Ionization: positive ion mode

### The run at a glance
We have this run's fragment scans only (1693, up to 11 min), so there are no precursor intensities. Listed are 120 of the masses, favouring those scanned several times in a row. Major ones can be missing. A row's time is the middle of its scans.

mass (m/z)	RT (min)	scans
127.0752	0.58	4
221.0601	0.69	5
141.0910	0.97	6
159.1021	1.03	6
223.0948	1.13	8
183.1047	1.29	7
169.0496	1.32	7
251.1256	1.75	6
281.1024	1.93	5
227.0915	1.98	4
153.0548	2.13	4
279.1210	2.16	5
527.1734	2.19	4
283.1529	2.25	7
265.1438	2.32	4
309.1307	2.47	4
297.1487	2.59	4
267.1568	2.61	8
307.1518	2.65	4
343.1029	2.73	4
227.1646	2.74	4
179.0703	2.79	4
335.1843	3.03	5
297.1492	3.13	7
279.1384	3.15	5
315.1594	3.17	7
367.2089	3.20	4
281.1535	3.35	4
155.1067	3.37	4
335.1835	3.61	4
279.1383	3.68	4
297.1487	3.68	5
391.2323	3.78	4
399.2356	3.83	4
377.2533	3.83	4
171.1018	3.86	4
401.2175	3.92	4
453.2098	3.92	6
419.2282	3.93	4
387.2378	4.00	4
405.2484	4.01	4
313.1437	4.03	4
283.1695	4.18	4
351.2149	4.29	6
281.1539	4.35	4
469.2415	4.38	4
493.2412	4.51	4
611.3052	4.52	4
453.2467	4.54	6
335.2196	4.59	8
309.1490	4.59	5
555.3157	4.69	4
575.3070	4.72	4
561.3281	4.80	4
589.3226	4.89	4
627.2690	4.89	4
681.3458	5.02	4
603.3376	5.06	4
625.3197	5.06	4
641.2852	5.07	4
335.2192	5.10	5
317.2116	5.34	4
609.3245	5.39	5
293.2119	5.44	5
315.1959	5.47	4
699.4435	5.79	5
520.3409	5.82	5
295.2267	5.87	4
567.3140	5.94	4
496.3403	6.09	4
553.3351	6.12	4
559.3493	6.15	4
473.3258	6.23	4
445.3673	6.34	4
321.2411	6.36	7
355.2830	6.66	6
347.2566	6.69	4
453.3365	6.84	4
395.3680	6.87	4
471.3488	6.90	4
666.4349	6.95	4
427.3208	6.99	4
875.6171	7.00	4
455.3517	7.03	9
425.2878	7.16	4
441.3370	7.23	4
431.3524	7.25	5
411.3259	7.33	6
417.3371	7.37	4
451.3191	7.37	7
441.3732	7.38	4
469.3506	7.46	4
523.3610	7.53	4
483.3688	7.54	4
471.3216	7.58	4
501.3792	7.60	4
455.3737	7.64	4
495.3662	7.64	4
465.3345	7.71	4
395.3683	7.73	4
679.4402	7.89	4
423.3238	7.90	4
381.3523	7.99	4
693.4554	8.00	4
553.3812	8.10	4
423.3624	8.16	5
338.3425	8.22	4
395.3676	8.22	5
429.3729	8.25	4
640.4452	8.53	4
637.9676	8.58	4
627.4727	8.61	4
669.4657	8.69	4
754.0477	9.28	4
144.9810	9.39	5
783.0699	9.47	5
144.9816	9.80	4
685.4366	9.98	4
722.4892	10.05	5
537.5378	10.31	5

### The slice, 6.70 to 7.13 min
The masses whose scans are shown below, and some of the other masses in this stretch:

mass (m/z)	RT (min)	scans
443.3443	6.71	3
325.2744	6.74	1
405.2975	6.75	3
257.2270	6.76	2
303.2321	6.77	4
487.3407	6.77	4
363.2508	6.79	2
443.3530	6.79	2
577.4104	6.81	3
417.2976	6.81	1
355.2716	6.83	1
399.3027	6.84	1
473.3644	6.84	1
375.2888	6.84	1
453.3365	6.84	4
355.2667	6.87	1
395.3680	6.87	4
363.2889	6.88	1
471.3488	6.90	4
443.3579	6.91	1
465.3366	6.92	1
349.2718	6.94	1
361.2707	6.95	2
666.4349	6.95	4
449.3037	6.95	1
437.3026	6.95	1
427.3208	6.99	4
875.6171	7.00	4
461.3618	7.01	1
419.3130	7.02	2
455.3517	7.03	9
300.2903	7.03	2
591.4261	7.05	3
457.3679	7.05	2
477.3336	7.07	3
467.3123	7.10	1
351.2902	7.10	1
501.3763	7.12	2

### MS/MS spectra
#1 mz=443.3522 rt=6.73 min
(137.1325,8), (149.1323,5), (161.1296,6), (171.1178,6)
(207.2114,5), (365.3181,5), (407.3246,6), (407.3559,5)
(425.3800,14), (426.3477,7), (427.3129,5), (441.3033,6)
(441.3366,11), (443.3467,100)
By mass alone: 149.1323 C11H17+, 137.1325 C10H17+.

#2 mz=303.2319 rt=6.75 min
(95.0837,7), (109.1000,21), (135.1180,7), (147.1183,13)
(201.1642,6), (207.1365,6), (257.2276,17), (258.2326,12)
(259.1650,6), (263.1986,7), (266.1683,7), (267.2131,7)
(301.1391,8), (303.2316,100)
Assigned product ions: 201.1642 C15H21+, 109.1000 C8H13+. Ion formula probably C20H31O2+.

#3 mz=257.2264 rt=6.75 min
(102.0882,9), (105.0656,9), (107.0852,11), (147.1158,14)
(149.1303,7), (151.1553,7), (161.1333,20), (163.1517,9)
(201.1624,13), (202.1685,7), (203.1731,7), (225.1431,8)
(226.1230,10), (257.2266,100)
Neutral losses: C4H8 to 201.1624. Ion formula C19H29+; adduct and structure open. A better scan would help confirm this.

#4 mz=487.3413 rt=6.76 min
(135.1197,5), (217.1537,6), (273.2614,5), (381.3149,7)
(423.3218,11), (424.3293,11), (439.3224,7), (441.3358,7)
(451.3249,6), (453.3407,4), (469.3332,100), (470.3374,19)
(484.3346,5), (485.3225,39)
Ion formula C30H47O5+; adduct and structure open. A better scan would help confirm this.

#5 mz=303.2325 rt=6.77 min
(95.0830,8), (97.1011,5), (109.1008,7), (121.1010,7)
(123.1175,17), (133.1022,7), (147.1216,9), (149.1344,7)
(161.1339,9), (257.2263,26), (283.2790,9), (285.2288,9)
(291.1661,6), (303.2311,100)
Neutral losses: CH2O2 to 257.2263. Ion formula C20H31O2+; adduct and structure open.

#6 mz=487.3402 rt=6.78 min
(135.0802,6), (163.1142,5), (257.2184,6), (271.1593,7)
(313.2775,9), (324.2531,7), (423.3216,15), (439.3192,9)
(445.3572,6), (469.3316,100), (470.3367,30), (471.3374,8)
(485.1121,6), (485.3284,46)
Ion formula probably C30H47O5+. A better scan would help confirm this.
Ranked candidates for C30H46O5 [M+H]+: Quillaic acid, CC1(C)CCC2(C(=O)O)C(O)CC3(C)C(=CCC4C5(C)CCC(O)C(C)(C=O)C5CCC43C)C2C1 (0.08); actinidic acid, C=C1CCC2(C(=O)O)CCC3(C)C(=CCC4C5(C)CC(O)C(O)C(C)(CO)C5CCC43C)C2C1C (0.06); 2-Oxopomolic acid, CC1CCC2(C(=O)O)CCC3(C)C(=CCC4C5(C)CC(=O)C(O)C(C)(C)C5CCC43C)C2C1(C)O (0.04); something else (0.82)

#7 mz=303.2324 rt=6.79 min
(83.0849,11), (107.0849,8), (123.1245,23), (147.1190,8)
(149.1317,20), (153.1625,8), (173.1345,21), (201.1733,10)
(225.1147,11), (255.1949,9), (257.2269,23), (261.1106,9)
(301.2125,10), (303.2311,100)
Neutral losses: CH2O2 to 257.2269. Assigned product ions: 257.2269 C19H29+, 153.1625 C11H21+, 149.1317 C11H17+, 83.0849 C6H11+. Ion formula C20H31O2+; adduct and structure open.

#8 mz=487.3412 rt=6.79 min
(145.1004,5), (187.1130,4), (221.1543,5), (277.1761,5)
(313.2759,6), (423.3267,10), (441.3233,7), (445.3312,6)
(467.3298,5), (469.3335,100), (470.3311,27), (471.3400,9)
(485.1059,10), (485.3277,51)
Ion formula C30H47O5+; adduct and structure open. A better scan would help confirm this.

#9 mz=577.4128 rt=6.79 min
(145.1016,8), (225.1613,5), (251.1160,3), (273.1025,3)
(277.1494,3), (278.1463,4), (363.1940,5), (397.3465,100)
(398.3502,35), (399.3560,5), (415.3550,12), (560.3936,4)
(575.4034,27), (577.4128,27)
Ion formula probably C34H57O7+. A better scan would help confirm this.
Ranked candidates for C34H56O7 [M+H]+: CC1CCC2(CC3CC4C5CCC6CC(OC7OC(CO)C(O)C(O)C7O)CCC6(C)C5CCC4(C)C3C2C)OC1 (0.10); CC(C)C(C)CCC(C)C1CCC2C3CC=C4CC(OC5OC(CO)C(O)C(O)C5O)CCC4(C)C3C(=O)CC12C (0.09); something else (0.81)

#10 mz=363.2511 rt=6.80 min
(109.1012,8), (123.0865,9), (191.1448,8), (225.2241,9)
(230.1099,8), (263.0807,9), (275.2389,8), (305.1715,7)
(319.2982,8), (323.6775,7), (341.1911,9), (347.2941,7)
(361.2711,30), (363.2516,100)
By mass alone: 109.1012 C8H13+.

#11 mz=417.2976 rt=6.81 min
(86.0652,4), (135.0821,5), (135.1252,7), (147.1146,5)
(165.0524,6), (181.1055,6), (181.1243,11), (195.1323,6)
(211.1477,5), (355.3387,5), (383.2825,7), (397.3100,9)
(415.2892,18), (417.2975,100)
Not annotated.

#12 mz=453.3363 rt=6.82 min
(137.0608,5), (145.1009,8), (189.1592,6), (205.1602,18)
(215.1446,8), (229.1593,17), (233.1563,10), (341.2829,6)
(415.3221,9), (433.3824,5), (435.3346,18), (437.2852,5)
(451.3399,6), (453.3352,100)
Fragment formulas: 341.2829 C24H37O+, 229.1593 C16H21O+, 145.1009 C11H13+. Ion formula probably C30H45O3+.

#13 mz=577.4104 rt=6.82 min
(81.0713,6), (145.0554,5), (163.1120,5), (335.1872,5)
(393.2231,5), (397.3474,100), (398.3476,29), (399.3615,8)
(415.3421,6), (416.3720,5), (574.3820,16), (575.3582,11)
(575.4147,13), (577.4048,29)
Neutral losses: C6H12O6 to 397.3474. Ion formula probably C34H57O7+. Class: Steroids and steroid derivatives.
Ranked candidates for C34H56O7 [M+H]+: CC1CCC2(CC3CC4C5CCC6CC(OC7OC(CO)C(O)C(O)C7O)CCC6(C)C5CCC4(C)C3C2C)OC1 (0.15); CC(C)C(C)CCC(C)C1CCC2C3CC=C4CC(OC5OC(CO)C(O)C(O)C5O)CCC4(C)C3C(=O)CC12C (0.10); CC(=O)OCC12CCC3C(CC(OC(C)=O)C4(O)CC(OC(C)=O)CCC34C)C1CCC2C(C)CCC(C)C(C)C (0.05); something else (0.70)

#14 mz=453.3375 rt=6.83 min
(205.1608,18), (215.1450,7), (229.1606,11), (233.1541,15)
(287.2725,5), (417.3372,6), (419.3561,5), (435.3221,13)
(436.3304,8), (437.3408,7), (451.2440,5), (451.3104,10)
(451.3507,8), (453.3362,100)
Ion formula C30H45O3+; adduct and structure open. A better scan would help confirm this.

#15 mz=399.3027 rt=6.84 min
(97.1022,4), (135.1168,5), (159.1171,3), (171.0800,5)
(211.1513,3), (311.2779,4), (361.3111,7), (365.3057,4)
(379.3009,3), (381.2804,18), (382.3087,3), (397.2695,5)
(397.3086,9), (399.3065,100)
By mass alone: 159.1171 C12H15+, 135.1168 C10H15+.

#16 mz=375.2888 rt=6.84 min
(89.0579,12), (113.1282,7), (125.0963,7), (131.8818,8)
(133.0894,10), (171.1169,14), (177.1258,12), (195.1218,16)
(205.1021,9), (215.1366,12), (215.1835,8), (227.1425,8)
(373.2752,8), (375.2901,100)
By mass alone: 171.1169 C13H15+, 125.0963 C8H13O+.

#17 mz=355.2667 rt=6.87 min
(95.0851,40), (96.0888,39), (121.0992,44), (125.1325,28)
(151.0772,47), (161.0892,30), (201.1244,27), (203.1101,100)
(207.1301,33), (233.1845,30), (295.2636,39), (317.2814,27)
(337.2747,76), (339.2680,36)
By mass alone: 125.1325 C9H17+, 95.0851 C7H11+.

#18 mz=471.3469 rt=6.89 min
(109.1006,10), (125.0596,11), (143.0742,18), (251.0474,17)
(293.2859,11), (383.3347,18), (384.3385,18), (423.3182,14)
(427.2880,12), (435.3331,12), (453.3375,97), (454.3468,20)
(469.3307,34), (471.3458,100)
Ion C30H47O4+, likely [M+H]+ of C30H46O4; structure open.

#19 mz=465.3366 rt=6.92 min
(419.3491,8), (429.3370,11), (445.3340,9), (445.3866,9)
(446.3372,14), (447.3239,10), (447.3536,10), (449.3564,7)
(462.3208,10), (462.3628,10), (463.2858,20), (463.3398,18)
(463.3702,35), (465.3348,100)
Neutral losses: H2O to 447.3239.

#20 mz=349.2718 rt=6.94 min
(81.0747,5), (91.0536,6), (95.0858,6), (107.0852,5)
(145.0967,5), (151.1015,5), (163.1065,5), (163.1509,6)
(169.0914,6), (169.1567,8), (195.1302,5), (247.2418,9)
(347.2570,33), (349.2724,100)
Ion formula C20H38NaO3+; adduct and structure open. Another ion of the same compound would help confirm this.

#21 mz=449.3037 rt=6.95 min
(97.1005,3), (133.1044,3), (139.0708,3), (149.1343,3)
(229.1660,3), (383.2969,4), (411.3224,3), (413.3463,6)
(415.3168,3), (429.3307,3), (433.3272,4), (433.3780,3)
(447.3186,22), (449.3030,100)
Ion formula probably C28H42NaO3+. Another ion of the same compound would help confirm this.

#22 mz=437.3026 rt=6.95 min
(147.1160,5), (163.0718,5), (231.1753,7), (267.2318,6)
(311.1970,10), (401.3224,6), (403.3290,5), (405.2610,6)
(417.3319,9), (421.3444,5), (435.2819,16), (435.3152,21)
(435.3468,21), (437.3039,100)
Fragment formulas: 311.1970 C19H28NaO2+, 267.2318 C17H31O2+, 163.0718 C8H12NaO2+, 147.1160 C11H15+. Ion formula probably C27H42NaO3+.

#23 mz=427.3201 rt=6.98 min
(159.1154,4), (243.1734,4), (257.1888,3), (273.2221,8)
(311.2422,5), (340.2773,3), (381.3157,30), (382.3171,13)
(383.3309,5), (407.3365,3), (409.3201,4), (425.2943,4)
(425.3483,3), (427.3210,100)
Neutral losses: CO2 to 383.3309. Ion formula C28H43O3+; adduct and structure open.

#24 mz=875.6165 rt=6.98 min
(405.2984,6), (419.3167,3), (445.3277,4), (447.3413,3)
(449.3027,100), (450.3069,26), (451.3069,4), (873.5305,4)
Ion formula probably C56H84NaO6+. A better scan would help confirm this.

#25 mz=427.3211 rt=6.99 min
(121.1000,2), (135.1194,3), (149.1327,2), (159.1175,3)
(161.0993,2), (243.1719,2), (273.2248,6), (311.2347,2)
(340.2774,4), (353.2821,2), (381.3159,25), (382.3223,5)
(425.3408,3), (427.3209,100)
Ion formula C28H43O3+; adduct and structure open.

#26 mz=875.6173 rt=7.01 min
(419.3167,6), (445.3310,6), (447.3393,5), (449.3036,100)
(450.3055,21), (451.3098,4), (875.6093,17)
Peaks explained: 445.3310 C28H45O4+, 419.3167 C26H43O4+. Ion formula probably C56H84NaO6+.

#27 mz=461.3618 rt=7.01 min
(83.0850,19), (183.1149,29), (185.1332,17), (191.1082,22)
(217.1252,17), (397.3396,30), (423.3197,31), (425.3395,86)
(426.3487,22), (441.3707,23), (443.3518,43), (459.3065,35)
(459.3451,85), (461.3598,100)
Neutral losses: H2O to 443.3518, 2 H2O to 425.3395. Fragment formulas: 443.3518 C29H47O3+, 425.3395 C29H45O2+, 83.0850 C6H11+. Ion formula C29H49O4+; adduct and structure open.

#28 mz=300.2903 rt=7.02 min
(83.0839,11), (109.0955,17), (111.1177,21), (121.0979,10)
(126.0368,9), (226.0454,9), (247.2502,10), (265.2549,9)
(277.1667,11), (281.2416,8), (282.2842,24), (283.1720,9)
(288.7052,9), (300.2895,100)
Ion formula probably C18H38NO2+.

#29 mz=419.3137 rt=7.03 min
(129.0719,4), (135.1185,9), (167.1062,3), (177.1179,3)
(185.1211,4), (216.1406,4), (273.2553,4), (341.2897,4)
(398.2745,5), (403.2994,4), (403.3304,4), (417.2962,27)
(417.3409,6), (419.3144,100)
Neutral losses: C6H10O4 to 273.2553. Ion formula probably C24H44NaO4+.

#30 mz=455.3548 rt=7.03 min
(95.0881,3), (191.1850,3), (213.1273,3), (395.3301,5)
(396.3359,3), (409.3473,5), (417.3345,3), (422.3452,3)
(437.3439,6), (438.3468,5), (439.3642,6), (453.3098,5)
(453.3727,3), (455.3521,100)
Neutral losses: H2O to 437.3439, CH2O2 to 409.3473.

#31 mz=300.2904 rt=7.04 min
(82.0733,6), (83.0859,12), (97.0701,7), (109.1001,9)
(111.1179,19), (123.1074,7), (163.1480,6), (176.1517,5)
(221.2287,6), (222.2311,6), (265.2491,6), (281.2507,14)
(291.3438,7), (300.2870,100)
By mass alone: 83.0859 C6H11+.

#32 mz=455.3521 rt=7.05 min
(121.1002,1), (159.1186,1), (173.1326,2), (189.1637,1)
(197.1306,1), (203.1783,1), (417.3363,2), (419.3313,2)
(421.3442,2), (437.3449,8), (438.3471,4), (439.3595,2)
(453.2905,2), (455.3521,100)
Neutral losses: 2 H2O to 419.3313. Ion formula C30H47O3+; adduct and structure open.

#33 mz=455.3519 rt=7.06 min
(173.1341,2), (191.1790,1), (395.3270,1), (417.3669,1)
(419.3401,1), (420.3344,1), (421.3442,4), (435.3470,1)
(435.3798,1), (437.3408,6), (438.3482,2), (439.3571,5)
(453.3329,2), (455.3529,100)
Neutral losses: H2O to 437.3408. Assigned product ions: 437.3408 C30H45O2+, 191.1790 C14H23+. Ion formula C30H47O3+; adduct and structure open.

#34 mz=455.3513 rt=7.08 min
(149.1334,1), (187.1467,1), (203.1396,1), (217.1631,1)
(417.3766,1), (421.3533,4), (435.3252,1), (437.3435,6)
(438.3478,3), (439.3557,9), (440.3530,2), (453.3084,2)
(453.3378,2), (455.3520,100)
Ion formula C30H47O3+; adduct and structure open.

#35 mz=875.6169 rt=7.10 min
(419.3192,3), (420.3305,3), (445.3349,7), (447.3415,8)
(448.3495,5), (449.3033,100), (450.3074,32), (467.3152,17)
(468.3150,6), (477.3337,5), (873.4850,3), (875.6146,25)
Ion formula probably C56H84NaO6+.

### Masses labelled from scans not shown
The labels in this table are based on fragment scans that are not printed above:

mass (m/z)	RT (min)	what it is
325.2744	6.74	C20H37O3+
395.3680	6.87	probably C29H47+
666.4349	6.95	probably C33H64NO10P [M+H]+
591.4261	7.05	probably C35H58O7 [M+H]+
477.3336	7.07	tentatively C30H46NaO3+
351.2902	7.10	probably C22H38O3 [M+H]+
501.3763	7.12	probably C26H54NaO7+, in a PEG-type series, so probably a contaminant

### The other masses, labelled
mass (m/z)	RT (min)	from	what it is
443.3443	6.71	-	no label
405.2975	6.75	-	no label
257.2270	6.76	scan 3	probably C19H29+
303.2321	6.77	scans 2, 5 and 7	tentatively C20H31O2+
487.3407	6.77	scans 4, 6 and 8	probably C30H47O5+
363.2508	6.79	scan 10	no label
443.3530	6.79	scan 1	no label
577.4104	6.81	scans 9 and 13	tentatively C34H57O7+
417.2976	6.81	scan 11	no label
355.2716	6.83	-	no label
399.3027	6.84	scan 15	no label
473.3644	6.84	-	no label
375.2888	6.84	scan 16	no label
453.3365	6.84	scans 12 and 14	tentatively C30H45O3+
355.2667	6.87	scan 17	no label
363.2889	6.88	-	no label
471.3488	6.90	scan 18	probably C30H46O4 [M+H]+
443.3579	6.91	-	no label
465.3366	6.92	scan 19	no label
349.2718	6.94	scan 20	probably C20H38NaO3+
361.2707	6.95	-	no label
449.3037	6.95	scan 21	tentatively C28H42NaO3+
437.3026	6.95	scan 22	tentatively C27H42NaO3+
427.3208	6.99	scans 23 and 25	probably C28H43O3+
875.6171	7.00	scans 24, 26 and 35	tentatively C56H84NaO6+
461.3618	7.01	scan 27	probably C29H49O4+
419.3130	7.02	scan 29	tentatively C24H44NaO4+
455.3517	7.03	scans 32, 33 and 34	probably C30H47O3+
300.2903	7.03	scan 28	tentatively C18H38NO2+
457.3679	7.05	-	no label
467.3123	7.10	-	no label